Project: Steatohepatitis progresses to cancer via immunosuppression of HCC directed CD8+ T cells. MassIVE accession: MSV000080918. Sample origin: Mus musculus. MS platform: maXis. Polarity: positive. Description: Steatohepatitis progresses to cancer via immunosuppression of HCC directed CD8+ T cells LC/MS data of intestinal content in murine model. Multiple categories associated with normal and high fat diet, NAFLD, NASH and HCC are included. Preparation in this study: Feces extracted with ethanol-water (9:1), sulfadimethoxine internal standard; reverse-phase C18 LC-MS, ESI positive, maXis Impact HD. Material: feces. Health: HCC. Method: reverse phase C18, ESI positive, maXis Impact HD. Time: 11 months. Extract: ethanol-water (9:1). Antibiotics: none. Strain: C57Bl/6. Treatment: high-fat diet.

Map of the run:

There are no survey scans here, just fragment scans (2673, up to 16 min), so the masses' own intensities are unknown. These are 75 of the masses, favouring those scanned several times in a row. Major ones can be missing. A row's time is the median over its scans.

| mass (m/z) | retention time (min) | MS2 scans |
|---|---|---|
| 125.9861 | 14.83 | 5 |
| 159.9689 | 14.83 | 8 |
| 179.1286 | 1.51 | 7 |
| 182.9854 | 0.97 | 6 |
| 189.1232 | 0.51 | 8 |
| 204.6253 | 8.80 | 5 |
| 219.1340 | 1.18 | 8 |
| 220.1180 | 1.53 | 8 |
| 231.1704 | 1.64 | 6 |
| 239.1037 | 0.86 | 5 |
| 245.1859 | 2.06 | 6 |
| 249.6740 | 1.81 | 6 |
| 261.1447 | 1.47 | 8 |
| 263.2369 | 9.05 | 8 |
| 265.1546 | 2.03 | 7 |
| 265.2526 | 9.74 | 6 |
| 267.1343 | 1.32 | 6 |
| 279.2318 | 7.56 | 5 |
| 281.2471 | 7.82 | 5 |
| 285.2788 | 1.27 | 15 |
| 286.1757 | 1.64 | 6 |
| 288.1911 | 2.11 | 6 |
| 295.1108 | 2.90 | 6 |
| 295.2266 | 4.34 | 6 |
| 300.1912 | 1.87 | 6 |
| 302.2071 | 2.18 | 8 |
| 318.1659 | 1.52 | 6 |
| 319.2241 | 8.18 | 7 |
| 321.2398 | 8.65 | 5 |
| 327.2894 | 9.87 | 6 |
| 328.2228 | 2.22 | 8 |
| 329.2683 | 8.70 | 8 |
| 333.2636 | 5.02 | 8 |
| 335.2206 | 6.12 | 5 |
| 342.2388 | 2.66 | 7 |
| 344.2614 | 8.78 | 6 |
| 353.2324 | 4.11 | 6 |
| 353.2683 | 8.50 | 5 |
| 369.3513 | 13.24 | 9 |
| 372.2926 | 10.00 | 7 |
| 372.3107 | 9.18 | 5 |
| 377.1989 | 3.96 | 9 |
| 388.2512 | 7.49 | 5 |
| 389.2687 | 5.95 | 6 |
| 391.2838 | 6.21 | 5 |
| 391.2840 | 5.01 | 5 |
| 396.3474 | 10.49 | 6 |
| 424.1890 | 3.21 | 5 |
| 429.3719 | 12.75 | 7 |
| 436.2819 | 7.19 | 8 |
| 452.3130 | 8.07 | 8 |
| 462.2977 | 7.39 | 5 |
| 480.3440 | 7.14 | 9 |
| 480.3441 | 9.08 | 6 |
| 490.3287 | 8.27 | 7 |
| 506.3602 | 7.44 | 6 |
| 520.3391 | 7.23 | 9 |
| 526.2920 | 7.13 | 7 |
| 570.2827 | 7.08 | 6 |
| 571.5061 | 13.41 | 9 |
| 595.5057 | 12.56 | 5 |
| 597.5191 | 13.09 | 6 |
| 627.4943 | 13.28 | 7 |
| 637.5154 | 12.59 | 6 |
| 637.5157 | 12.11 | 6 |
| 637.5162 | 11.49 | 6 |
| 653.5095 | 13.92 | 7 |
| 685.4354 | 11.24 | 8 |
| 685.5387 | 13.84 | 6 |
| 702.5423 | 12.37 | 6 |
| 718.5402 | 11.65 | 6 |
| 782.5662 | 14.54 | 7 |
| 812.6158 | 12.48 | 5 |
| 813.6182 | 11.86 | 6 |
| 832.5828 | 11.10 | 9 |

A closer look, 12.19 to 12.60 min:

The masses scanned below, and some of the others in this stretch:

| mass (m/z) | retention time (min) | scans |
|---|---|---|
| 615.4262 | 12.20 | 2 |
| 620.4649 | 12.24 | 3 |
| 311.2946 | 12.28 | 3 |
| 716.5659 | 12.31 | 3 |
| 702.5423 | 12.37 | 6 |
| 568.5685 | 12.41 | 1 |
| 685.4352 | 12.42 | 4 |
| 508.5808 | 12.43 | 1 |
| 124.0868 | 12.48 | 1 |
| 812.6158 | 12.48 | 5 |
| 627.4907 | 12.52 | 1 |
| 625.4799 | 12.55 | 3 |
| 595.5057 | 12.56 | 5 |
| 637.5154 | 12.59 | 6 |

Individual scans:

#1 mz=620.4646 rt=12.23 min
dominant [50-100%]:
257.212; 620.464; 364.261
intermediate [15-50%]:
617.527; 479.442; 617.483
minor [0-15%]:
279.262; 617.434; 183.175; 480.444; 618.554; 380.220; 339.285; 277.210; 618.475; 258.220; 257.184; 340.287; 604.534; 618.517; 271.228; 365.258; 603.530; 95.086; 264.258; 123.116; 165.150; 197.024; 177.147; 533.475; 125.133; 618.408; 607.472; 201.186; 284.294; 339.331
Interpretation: Probably PE O-28:1, C33H66NO7P, as [M+H]+.
Assigned peaks: 95.086: C7H11+; 123.116: C9H15+; 183.175: C12H23O+; 257.212: C15H29O3+; 271.228: C16H31O3+; 284.294: C18H38NO+; 364.261: C18H39NO4P+; 380.220: C17H35NO6P+; 620.464: C33H67NO7P+ (precursor)

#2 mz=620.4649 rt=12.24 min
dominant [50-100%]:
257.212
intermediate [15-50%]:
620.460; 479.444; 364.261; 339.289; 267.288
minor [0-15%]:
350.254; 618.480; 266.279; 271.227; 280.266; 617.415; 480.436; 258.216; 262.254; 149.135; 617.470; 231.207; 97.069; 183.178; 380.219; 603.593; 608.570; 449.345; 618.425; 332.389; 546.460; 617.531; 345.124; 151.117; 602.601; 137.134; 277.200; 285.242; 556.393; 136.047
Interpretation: Composition C33H67NO7P+; not identified further.

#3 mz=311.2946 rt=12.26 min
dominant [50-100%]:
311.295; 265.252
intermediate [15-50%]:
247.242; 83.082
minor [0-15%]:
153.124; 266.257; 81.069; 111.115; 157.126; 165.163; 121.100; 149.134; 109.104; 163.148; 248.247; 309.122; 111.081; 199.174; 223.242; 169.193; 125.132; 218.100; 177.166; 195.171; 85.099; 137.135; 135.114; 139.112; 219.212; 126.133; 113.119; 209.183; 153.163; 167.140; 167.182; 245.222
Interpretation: Likely formula C20H38O2 ([M+H]+, ion C20H39O2+). This scan alone may not settle the call.
Assigned peaks: 81.069: C6H9+; 125.132: C9H17+; 139.112: C9H15O+; 163.148: C12H19+; 165.163: C12H21+; 223.242: C16H31+ (C4H8O2 lost); 247.242: C18H31+; 265.252: C18H33O+ (C2H6O lost); 311.295: C20H39O2+ (precursor)

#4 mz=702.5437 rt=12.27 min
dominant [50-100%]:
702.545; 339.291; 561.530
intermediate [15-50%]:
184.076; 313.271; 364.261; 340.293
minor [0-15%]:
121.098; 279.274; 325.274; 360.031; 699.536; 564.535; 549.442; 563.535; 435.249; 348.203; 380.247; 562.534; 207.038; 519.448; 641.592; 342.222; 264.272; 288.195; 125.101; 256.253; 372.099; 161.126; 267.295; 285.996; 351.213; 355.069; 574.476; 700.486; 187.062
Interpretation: Composition C39H77NO7P+; not identified further. This scan alone may not settle the call.

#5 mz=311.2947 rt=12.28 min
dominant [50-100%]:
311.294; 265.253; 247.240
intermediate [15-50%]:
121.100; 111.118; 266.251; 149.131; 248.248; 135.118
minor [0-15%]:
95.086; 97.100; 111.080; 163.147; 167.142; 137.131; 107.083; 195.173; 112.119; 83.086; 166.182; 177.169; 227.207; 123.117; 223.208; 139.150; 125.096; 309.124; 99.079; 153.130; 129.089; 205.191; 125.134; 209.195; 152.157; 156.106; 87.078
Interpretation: Likely formula C20H38O2 ([M+H]+, ion C20H39O2+). This scan alone may not settle the call.
Assigned peaks: 83.086: C6H11+; 95.086: C7H11+; 99.079: C6H11O+; 111.080: C7H11O+; 111.118: C8H15+; 121.100: C9H13+; 123.117: C9H15+; 125.096: C8H13O+; 163.147: C12H19+; 167.142: C11H19O+; 265.253: C18H33O+ (C2H6O lost); 311.294: C20H39O2+ (precursor)

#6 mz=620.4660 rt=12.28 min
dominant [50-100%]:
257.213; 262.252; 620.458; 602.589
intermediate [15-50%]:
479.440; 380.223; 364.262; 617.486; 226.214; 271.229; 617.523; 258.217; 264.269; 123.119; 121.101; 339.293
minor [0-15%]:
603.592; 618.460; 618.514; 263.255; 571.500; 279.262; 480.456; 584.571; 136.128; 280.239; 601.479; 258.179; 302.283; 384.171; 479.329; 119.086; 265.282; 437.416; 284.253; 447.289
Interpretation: Low-mass fragments fit 121.101 C9H13+.

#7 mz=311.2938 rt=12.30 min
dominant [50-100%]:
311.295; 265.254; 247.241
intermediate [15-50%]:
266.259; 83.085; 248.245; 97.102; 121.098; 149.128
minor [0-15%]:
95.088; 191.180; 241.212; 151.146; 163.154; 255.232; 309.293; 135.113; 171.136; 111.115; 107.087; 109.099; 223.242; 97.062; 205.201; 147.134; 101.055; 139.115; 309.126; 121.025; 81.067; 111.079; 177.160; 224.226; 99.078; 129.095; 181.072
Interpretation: Composition C20H39O2+; not identified further. This scan alone may not settle the call.

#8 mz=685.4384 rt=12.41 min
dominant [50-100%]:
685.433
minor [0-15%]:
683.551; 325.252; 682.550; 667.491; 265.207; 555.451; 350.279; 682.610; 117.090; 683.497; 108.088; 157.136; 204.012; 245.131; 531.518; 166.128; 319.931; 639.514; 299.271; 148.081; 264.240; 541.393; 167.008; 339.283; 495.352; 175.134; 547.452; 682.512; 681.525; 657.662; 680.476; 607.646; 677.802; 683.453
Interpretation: Tentative composition C42H63NaO4P+. Another ion of the same compound would help confirm this.

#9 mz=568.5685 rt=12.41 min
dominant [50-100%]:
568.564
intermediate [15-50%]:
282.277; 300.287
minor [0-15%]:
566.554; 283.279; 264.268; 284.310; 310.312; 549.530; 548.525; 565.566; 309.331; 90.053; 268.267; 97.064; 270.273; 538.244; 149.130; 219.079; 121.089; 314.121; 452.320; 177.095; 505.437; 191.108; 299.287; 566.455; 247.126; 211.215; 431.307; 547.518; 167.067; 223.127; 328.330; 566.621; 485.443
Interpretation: Tentative composition C36H74NO3+. This scan alone may not settle the call.

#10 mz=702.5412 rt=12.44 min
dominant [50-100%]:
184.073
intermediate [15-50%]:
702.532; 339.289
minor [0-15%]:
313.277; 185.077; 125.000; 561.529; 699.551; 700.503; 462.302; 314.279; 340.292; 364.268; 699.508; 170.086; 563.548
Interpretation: Tentative composition C39H77NO7P+. Likely class: Glycerophospholipids.
Assigned peaks: 125.000: C2H6O4P+; 184.073: C5H15NO4P+; 339.289: C21H39O3+

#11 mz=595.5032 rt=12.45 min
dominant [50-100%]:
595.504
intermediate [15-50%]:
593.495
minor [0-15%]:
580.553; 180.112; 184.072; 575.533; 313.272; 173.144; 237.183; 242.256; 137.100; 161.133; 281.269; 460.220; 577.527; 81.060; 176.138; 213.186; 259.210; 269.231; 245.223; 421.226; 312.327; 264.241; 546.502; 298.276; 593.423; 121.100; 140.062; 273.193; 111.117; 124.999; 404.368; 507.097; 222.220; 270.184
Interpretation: Low-mass fragments fit 161.133 C12H17+, 121.100 C9H13+, 111.117 C8H15+.

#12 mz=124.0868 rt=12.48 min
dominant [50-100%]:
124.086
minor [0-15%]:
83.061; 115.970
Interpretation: Tentative composition C6H10N3+. This scan alone may not settle the call.

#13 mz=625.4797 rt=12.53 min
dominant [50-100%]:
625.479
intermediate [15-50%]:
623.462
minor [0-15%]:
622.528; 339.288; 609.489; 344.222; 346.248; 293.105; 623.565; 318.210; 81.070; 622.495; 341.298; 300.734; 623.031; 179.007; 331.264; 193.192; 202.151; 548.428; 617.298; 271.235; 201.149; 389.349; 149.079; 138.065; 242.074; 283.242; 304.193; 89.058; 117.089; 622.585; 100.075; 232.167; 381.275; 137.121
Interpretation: Tentative composition C38H66NaO5+. Another ion of the same compound would help confirm this.

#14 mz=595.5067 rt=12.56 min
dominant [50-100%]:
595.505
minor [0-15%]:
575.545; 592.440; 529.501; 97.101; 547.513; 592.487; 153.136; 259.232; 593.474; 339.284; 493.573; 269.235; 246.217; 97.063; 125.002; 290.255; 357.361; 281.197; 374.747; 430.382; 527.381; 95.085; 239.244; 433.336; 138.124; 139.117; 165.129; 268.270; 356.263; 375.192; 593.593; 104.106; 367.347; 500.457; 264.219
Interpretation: Low-mass fragments fit 104.106 C5H14NO+, 97.101 C7H13+, 95.085 C7H11+. Commonly read as 104.106 (choline), though other structures fit.

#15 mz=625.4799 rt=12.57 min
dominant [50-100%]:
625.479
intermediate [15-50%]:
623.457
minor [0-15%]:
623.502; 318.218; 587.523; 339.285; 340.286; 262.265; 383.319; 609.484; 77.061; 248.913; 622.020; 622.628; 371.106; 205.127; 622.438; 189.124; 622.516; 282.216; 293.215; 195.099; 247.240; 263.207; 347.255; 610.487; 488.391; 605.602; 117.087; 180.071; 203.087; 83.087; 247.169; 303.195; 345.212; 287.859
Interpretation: Tentative composition C38H66NaO5+. Another ion of the same compound would help confirm this.

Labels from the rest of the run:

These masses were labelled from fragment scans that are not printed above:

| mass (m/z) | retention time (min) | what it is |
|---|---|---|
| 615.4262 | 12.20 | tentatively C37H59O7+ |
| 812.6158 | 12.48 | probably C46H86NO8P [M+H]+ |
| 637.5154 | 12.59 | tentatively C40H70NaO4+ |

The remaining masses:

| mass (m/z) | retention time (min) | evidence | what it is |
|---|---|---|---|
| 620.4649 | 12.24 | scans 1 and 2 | likely PE O-28:1, C33H66NO7P [M+H]+ |
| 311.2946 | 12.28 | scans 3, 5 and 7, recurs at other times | probably C20H38O2 [M+H]+ (perhaps background, or a peak's tail) |
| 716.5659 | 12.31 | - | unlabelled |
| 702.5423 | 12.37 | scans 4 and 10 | probably C39H77NO7P+ |
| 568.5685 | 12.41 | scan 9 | tentatively C36H74NO3+ |
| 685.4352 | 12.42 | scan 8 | tentatively C42H63NaO4P+ |
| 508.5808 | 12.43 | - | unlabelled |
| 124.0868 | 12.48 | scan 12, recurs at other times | tentatively C6H10N3+ (perhaps background, or a peak's tail) |
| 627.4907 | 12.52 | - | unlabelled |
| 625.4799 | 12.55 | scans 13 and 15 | tentatively C38H66NaO5+ |
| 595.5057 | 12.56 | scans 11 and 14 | unlabelled |